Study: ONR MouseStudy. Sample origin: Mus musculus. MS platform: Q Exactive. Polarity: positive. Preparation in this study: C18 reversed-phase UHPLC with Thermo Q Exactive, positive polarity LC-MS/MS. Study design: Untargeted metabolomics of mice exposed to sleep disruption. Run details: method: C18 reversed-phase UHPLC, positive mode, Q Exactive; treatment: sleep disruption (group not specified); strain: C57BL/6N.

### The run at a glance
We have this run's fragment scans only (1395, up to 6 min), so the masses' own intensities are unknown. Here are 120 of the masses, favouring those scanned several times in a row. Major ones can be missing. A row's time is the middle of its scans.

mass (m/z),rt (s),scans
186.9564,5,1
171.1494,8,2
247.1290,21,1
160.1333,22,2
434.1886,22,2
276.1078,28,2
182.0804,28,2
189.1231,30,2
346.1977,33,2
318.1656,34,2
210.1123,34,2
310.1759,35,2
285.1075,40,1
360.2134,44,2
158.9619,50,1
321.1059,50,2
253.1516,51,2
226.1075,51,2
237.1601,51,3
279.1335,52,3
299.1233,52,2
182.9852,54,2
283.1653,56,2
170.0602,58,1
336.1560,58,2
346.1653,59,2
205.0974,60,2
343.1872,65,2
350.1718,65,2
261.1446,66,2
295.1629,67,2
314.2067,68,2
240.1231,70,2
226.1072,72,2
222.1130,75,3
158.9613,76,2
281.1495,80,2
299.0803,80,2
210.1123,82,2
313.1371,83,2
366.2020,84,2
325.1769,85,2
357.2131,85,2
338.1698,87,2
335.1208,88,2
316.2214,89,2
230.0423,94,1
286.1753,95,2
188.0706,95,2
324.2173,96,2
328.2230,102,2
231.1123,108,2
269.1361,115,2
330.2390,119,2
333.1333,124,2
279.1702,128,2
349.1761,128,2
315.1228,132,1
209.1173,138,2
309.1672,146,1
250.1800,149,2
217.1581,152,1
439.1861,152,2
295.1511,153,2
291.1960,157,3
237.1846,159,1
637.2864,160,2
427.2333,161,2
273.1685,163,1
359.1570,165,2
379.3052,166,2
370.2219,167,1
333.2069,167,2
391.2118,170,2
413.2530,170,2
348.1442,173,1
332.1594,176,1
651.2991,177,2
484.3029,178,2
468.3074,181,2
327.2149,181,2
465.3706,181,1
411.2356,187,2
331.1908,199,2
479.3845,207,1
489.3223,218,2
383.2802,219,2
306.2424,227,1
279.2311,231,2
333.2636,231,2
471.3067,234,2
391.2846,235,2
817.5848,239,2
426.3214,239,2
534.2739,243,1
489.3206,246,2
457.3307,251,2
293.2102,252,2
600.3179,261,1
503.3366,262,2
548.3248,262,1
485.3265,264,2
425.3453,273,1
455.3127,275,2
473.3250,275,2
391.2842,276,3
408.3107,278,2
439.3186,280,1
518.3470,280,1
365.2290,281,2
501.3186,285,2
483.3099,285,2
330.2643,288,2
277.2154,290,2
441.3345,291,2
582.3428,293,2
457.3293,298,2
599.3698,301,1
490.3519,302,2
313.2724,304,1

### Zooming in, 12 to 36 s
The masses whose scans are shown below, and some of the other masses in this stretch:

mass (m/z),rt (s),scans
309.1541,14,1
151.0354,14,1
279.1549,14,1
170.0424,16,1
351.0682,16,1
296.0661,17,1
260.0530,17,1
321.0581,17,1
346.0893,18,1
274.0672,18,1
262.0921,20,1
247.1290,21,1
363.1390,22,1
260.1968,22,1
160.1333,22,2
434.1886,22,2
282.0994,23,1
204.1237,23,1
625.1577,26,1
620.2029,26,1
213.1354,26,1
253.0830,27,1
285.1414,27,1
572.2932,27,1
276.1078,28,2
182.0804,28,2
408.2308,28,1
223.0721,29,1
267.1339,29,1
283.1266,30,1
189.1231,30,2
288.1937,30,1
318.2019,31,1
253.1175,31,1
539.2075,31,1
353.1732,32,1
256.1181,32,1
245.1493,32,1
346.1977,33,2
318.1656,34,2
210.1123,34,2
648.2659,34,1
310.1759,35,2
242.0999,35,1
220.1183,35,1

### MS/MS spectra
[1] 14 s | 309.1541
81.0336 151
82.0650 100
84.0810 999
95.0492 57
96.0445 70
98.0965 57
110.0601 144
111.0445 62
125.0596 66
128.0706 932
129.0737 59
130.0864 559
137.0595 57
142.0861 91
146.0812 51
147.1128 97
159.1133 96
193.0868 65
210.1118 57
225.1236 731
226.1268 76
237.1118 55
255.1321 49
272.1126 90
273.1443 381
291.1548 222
Low-mass fragments fit 146.0812 C6H12NO3+, 111.0445 C6H7O2+, 98.0965 C6H12N+, 84.0810 C5H10N+, 82.0650 C5H8N+. Possible markers: 84.0810 (lysine or pipecolate immonium).

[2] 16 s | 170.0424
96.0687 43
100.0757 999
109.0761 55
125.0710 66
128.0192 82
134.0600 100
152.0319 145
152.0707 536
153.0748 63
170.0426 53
The ion is C5H9NNaO4+. Much of the strong signal is not assigned to this ion.

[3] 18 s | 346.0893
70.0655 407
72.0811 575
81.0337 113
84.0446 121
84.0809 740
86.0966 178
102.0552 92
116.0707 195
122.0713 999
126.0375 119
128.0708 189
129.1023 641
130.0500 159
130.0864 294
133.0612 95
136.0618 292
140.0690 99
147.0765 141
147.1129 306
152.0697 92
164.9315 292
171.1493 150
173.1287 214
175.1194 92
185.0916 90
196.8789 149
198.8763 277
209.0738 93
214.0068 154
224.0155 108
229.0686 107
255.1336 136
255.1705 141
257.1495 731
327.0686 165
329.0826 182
Low-mass fragments fit 130.0500 C5H8NO3+, 116.0707 C5H10NO2+, 102.0552 C4H8NO2+, 86.0966 C5H12N+, 84.0809 C5H10N+, 84.0446 C4H6NO+, 72.0811 C4H10N+, 70.0655 C4H8N+. Possible markers: 86.0966 (leucine or isoleucine immonium), 84.0809 (lysine or pipecolate immonium), 70.0655 (proline immonium).

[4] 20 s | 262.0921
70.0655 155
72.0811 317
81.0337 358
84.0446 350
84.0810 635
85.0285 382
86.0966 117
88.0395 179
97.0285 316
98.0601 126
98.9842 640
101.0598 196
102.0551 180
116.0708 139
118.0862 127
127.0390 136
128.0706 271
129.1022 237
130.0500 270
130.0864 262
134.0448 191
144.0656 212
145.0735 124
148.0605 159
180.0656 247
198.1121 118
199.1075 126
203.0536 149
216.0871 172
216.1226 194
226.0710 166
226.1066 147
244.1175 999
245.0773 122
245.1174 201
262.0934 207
Likely formula C10H15NO7 ([M+H]+, ion C10H16NO7+). (p = 0.87). Likely class: Carboxylic acids and derivatives.
Peaks: m/z 70.0655 C4H8N+; m/z 72.0811 C4H10N+; m/z 81.0337 C5H5O+; m/z 84.0446 C4H6NO+; m/z 84.0810 C5H10N+; m/z 85.0285 C4H5O2+; m/z 86.0966 C5H12N+; m/z 88.0395 C3H6NO2+; m/z 97.0285 C5H5O2+; m/z 98.0601 C5H8NO+; m/z 101.0598 C5H9O2+; m/z 102.0551 C4H8NO2+; m/z 116.0708 C5H10NO2+; m/z 118.0862 C5H12NO2+; m/z 127.0390 C6H7O3+; m/z 128.0706 C6H10NO2+; m/z 130.0500 C5H8NO3+; m/z 130.0864 C6H12NO2+; m/z 134.0448 C4H8NO4+; m/z 144.0656 C6H10NO3+; m/z 148.0605 C5H10NO4+; m/z 180.0656 C9H10NO3+; m/z 203.0536 C8H11O6+; m/z 216.0871 C9H14NO5+; m/z 226.0710 C10H12NO5+; m/z 262.0934 C10H16NO7+ (precursor)

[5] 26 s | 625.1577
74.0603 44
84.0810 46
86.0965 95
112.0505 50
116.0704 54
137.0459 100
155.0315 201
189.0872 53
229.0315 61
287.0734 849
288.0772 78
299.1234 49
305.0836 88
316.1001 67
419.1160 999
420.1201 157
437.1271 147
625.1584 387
Likely formula C22H34O19 ([M+Na]+, ion C22H34NaO19+). (p = 0.78). Likely class: Organooxygen compounds.
Possible structures for C22H34O19 [M+Na]+ (probability): Ribocitrin, O=C(O)CCC(CC(=O)O)(OC1OC(CO)C(OC2OC(CO)C(O)C2OC2OC(CO)C(O)C2O)C1O)C(=O)O: 46%; O=C(O)CCC(CC(=O)O)(OC1OC(CO)C(OC2OC(CO)C(O)C2O)C1OC1OC(CO)C(O)C1O)C(=O)O: 18%; other: 36%
Peaks: m/z 155.0315 C5H8NaO4+; m/z 229.0315 C7H10NaO7+; m/z 287.0734 C10H16NaO8+; m/z 299.1234 C16H20NaO4+; m/z 305.0836 C10H18NaO9+; m/z 625.1584 C22H34NaO19+ (precursor)

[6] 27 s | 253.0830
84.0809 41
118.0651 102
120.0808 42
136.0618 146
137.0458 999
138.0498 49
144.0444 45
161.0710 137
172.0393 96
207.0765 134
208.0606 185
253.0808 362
The ion is C11H13N2O5+. A better scan would help confirm this.

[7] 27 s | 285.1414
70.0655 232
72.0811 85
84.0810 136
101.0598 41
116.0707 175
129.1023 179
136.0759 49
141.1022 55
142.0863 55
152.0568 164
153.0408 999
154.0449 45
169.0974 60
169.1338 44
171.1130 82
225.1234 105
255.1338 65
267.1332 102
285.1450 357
Best ion formula, uncertain: C11H22N2NaO5+. Another ion of the same compound would help confirm this.

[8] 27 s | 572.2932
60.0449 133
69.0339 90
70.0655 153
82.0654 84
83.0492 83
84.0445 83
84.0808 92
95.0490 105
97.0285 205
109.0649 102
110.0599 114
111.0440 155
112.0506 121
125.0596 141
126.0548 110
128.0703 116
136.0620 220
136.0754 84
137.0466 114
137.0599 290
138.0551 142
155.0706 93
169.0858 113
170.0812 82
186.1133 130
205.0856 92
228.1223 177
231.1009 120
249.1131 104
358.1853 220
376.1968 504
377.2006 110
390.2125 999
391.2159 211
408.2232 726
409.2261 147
Low-mass fragments fit 84.0808 C5H10N+, 84.0445 C4H6NO+, 82.0654 C5H8N+, 70.0655 C4H8N+, 69.0339 C4H5O+, 60.0449 C2H6NO+. Possible markers: 70.0655 (proline immonium).

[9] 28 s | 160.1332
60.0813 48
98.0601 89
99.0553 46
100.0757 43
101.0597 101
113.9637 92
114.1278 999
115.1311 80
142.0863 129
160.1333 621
The ion is C8H18NO2+. (p = 1.00). Likely class: Carboxylic acids and derivatives.
Peaks: m/z 60.0813 C3H10N+; m/z 98.0601 C5H8NO+; m/z 100.0757 C5H10NO+; m/z 101.0597 C5H9O2+; m/z 114.1278 C7H16N+; m/z 160.1333 C8H18NO2+ (precursor)

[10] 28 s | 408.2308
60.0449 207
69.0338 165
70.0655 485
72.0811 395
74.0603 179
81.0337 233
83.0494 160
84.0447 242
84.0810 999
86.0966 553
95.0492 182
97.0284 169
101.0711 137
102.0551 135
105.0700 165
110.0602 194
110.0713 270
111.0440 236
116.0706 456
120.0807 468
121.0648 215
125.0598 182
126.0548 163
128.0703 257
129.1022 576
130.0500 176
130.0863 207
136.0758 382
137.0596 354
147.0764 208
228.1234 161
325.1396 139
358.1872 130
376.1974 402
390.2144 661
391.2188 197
Low-mass fragments fit 130.0500 C5H8NO3+, 120.0807 C8H10N+, 116.0706 C5H10NO2+, 105.0700 C8H9+, 102.0551 C4H8NO2+, 101.0711 C4H9N2O+, 86.0966 C5H12N+, 84.0810 C5H10N+, 84.0447 C4H6NO+, 74.0603 C3H8NO+, 72.0811 C4H10N+, 70.0655 C4H8N+, 60.0449 C2H6NO+. Possible markers: 120.0807 (phenylalanine immonium), 86.0966 (leucine or isoleucine immonium), 84.0810 (lysine or pipecolate immonium).

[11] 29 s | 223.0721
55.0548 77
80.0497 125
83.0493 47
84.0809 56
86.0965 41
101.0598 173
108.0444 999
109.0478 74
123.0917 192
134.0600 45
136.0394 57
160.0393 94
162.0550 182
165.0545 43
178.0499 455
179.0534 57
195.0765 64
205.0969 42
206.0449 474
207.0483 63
Best ion formula, uncertain: C10H11N2O4+. (p = 0.64).
Peaks: m/z 55.0548 C4H7+; m/z 80.0497 C5H6N+; m/z 83.0493 C5H7O+; m/z 108.0444 C6H6NO+; m/z 123.0917 C7H11N2+; m/z 134.0600 C8H8NO+; m/z 136.0394 C7H6NO2+; m/z 160.0393 C9H6NO2+; m/z 162.0550 C9H8NO2+; m/z 165.0545 C9H9O3+; m/z 178.0499 C9H8NO3+; m/z 195.0765 C9H11N2O3+; m/z 206.0449 C10H8NO4+

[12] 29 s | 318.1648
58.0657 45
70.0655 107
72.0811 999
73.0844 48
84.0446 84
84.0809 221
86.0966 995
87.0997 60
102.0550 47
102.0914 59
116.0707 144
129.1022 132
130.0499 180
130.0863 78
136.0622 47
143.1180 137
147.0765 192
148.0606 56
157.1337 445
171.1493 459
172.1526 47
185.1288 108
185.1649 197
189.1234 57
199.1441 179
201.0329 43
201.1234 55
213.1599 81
Likely formula C13H23N3O6 ([M+H]+, ion C13H24N3O6+). (p = 0.97).
Peaks: m/z 58.0657 C3H8N+; m/z 70.0655 C4H8N+; m/z 72.0811 C4H10N+; m/z 84.0446 C4H6NO+; m/z 84.0809 C5H10N+; m/z 86.0966 C5H12N+; m/z 102.0550 C4H8NO2+; m/z 102.0914 C5H12NO+; m/z 116.0707 C5H10NO2+; m/z 129.1022 C6H13N2O+; m/z 130.0499 C5H8NO3+; m/z 130.0863 C6H12NO2+; m/z 143.1180 C7H15N2O+; m/z 147.0765 C5H11N2O3+; m/z 148.0606 C5H10NO4+; m/z 157.1337 C8H17N2O+; m/z 171.1493 C9H19N2O+; m/z 185.1288 C9H17N2O2+; m/z 185.1649 C10H21N2O+; m/z 189.1234 C8H17N2O3+; m/z 199.1441 C10H19N2O2+; m/z 201.1234 C9H17N2O3+; m/z 213.1599 C11H21N2O2+

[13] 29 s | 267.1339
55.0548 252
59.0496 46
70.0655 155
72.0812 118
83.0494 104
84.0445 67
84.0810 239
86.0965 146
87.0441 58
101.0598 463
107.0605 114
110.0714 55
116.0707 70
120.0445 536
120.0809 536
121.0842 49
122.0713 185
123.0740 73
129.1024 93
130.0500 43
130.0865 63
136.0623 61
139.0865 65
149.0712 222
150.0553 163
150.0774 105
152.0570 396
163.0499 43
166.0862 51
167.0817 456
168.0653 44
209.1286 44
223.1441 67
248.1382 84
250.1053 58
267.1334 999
Best ion formula, uncertain: C13H19N2O4+. Another ion of the same compound would help confirm this. (p = 0.60).
Peaks: m/z 55.0548 C4H7+; m/z 59.0496 C3H7O+; m/z 70.0655 C4H8N+; m/z 72.0812 C4H10N+; m/z 83.0494 C5H7O+; m/z 84.0445 C4H6NO+; m/z 84.0810 C5H10N+; m/z 86.0965 C5H12N+; m/z 87.0441 C4H7O2+; m/z 101.0598 C5H9O2+; m/z 107.0605 C6H7N2+; m/z 116.0707 C5H10NO2+; m/z 120.0445 C7H6NO+; m/z 120.0809 C8H10N+; m/z 129.1024 C6H13N2O+; m/z 130.0500 C5H8NO3+; m/z 130.0865 C6H12NO2+; m/z 136.0623 C7H8N2O+•; m/z 139.0865 C7H11N2O+; m/z 149.0712 C8H9N2O+; m/z 150.0553 C8H8NO2+; m/z 152.0570 C7H8N2O2+•; m/z 163.0499 C8H7N2O2+; m/z 166.0862 C9H12NO2+; m/z 167.0817 C8H11N2O2+; m/z 168.0653 C8H10NO3+; m/z 209.1286 C11H17N2O2+; m/z 223.1441 C12H19N2O2+; m/z 267.1334 C13H19N2O4+ (precursor)

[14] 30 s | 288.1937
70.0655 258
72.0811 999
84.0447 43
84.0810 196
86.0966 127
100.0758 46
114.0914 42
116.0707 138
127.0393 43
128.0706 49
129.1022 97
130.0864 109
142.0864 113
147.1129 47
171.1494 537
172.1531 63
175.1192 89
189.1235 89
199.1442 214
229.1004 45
Likely formula C13H25N3O4 ([M+H]+, ion C13H26N3O4+). (p = 0.92).
Possible structures for C13H25N3O4 [M+H]+ (probability): Val-Val-Ala, CC(NC(=O)C(NC(=O)C(N)C(C)C)C(C)C)C(=O)O: 27%; Val-Ala-Val, CC(NC(=O)C(N)C(C)C)C(=O)NC(C(=O)O)C(C)C: 7%; other: 66%
Peaks: m/z 70.0655 C4H8N+; m/z 72.0811 C4H10N+; m/z 84.0447 C4H6NO+; m/z 84.0810 C5H10N+; m/z 86.0966 C5H12N+; m/z 100.0758 C5H10NO+; m/z 114.0914 C6H12NO+; m/z 116.0707 C5H10NO2+; m/z 127.0393 C6H7O3+; m/z 128.0706 C6H10NO2+; m/z 129.1022 C6H13N2O+; m/z 130.0864 C6H12NO2+; m/z 142.0864 C7H12NO2+; m/z 147.1129 C6H15N2O2+; m/z 171.1494 C9H19N2O+; m/z 189.1235 C8H17N2O3+; m/z 199.1442 C10H19N2O2+

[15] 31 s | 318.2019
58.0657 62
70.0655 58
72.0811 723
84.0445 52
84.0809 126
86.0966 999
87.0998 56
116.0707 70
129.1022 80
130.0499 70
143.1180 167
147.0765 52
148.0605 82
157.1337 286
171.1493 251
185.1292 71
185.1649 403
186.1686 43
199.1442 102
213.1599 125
Likely formula C14H27N3O5 ([M+H]+, ion C14H28N3O5+). (p = 0.98). Likely class: Polypeptides.
Peaks: m/z 58.0657 C3H8N+; m/z 70.0655 C4H8N+; m/z 72.0811 C4H10N+; m/z 84.0445 C4H6NO+; m/z 84.0809 C5H10N+; m/z 86.0966 C5H12N+; m/z 116.0707 C5H10NO2+; m/z 129.1022 C6H13N2O+; m/z 130.0499 C5H8NO3+; m/z 143.1180 C7H15N2O+; m/z 147.0765 C5H11N2O3+; m/z 148.0605 C5H10NO4+; m/z 157.1337 C8H17N2O+; m/z 171.1493 C9H19N2O+; m/z 185.1292 C9H17N2O2+; m/z 185.1649 C10H21N2O+; m/z 199.1442 C10H19N2O2+; m/z 213.1599 C11H21N2O2+

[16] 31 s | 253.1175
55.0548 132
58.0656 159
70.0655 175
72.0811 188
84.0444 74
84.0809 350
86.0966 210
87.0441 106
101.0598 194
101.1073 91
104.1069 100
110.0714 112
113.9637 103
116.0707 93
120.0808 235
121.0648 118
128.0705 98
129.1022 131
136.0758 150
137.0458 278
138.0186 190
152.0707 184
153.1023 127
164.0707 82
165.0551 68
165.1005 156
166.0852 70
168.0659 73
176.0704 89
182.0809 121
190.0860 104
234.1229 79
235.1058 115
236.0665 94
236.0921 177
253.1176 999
Likely formula C12H16N2O4 ([M+H]+, ion C12H17N2O4+). (p = 0.91).
Peaks: m/z 55.0548 C4H7+; m/z 58.0656 C3H8N+; m/z 70.0655 C4H8N+; m/z 72.0811 C4H10N+; m/z 84.0444 C4H6NO+; m/z 84.0809 C5H10N+; m/z 86.0966 C5H12N+; m/z 87.0441 C4H7O2+; m/z 101.0598 C5H9O2+; m/z 101.1073 C5H13N2+; m/z 116.0707 C5H10NO2+; m/z 120.0808 C8H10N+; m/z 121.0648 C8H9O+; m/z 128.0705 C6H10NO2+; m/z 129.1022 C6H13N2O+; m/z 136.0758 C8H10NO+; m/z 138.0186 C6H4NO3+; m/z 152.0707 C8H10NO2+; m/z 153.1023 C8H13N2O+; m/z 164.0707 C9H10NO2+; m/z 165.0551 C9H9O3+; m/z 166.0852 C9H12NO2+; m/z 168.0659 C8H10NO3+; m/z 176.0704 C10H10NO2+; m/z 182.0809 C9H12NO3+; m/z 190.0860 C11H12NO2+; m/z 236.0921 C12H14NO4+; m/z 253.1176 C12H17N2O4+ (precursor)

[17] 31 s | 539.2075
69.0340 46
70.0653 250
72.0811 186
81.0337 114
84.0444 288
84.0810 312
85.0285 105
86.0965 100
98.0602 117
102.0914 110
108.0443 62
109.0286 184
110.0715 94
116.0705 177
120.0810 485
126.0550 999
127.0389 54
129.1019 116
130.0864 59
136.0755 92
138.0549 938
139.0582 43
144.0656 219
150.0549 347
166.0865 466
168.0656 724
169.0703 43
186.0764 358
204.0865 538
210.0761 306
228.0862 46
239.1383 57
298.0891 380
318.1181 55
C21H34N2O14, [M+H]+: (NAG)(DAM)-None or an isomer (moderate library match). CC(=O)NC1C(OC2C(COC(C)=O)OC(O)C(NC(C)=O)C2OC(C)C(=O)O)OC(CO)C(O)C1O. Compound class: Organic oxygen compounds > Organooxygen compounds.
Peaks: m/z 84.0444 C4H6NO+; m/z 108.0443 C6H6NO+; m/z 109.0286 C6H5O2+; m/z 126.0550 C6H8NO2+; m/z 138.0549 C7H8NO2+; m/z 144.0656 C6H10NO3+; m/z 150.0549 C8H8NO2+; m/z 168.0656 C8H10NO3+; m/z 186.0764 C8H12NO4+; m/z 204.0865 C8H14NO5+; m/z 210.0761 C10H12NO4+

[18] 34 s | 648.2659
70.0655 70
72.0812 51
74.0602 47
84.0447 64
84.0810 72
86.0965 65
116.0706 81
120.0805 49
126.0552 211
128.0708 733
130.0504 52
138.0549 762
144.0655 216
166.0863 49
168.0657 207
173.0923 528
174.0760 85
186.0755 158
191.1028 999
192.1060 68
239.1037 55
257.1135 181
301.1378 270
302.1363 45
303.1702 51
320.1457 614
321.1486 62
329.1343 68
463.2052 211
Likely formula C26H41N5O14 ([M+H]+, ion C26H42N5O14+). (p = 0.79).
Possible structures (probability): CC(=O)NC1C2OCC(O2)C(O)C1OC(C)C(=O)NC(C)C(=O)NC(CCC(=O)NC(CCCC(N)C(=O)O)C(=O)O)C(=O)O as [M+H]+: 21%; CC(=O)NC1C(O)OC(CO)C(O)C1OC(C)C(=O)NC(C)C(=O)NC(CCC(=O)NC(CCCC(N)C(=O)O)C(=O)O)C(=O)O as [M+H-H2O]+: 13%; other: 66%
Peaks: m/z 70.0655 C4H8N+; m/z 72.0812 C4H10N+; m/z 74.0602 C3H8NO+; m/z 84.0447 C4H6NO+; m/z 84.0810 C5H10N+; m/z 86.0965 C5H12N+; m/z 116.0706 C5H10NO2+; m/z 120.0805 C8H10N+; m/z 126.0552 C6H8NO2+; m/z 128.0708 C6H10NO2+; m/z 130.0504 C5H8NO3+; m/z 138.0549 C7H8NO2+; m/z 144.0655 C6H10NO3+; m/z 166.0863 C9H12NO2+; m/z 168.0657 C8H10NO3+; m/z 173.0923 C7H13N2O3+; m/z 174.0760 C7H12NO4+; m/z 186.0755 C8H12NO4+; m/z 191.1028 C7H15N2O4+; m/z 239.1037 C11H15N2O4+; m/z 257.1135 C11H17N2O5+; m/z 303.1702 C17H23N2O3+; m/z 320.1457 C12H22N3O7+

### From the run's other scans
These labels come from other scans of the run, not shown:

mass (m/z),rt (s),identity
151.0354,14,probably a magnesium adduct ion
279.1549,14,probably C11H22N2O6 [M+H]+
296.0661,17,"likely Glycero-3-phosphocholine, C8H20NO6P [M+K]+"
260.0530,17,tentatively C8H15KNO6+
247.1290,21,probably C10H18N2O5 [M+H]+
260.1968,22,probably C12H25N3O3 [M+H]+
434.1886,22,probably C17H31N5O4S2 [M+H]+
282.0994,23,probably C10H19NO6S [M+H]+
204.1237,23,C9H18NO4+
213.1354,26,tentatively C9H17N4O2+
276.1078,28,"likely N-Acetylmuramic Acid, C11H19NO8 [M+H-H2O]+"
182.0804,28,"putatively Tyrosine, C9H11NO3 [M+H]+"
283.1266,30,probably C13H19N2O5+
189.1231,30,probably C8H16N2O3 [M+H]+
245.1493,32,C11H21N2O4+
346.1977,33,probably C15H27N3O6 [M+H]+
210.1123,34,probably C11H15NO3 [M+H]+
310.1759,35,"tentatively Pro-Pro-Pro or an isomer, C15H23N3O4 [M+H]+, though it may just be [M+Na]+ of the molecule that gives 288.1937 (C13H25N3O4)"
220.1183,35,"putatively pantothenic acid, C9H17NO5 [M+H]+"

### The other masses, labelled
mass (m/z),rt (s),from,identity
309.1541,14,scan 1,unassigned
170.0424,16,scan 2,probably C5H9NNaO4+ (the spectrum may be mixed)
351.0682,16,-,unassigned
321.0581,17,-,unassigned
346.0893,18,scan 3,unassigned
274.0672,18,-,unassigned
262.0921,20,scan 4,probably C10H15NO7 [M+H]+
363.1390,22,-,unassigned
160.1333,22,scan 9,C8H18NO2+
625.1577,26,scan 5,probably C22H34O19 [M+Na]+
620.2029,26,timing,probably [M+NH4]+ of the molecule that gives 625.1577 (C22H34O19)
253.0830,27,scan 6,probably C11H13N2O5+
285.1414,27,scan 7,tentatively C11H22N2NaO5+
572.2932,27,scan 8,unassigned
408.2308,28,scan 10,unassigned
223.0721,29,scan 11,tentatively C10H11N2O4+
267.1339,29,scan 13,tentatively C13H19N2O4+
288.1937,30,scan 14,probably C13H25N3O4 [M+H]+
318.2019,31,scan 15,probably C14H27N3O5 [M+H]+
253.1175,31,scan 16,probably C12H16N2O4 [M+H]+
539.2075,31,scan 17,"tentatively (NAG)(DAM)-None or an isomer, C21H34N2O14 [M+H]+"
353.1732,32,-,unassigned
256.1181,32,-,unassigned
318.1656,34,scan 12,probably C13H23N3O6 [M+H]+
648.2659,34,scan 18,probably C26H41N5O14 [M+H]+
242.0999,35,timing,probably [M+Na]+ of the molecule that gives 220.1183 (putatively pantothenic acid)

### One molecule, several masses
- At 26 s, 2 masses probably come from one molecule, C22H34O19: 625.1577 [M+Na]+ and 620.2029 [M+NH4]+.
- At 35 s, 2 masses probably come from one molecule, putatively pantothenic acid (C9H17NO5): 220.1183 [M+H]+ and 242.0999 [M+Na]+.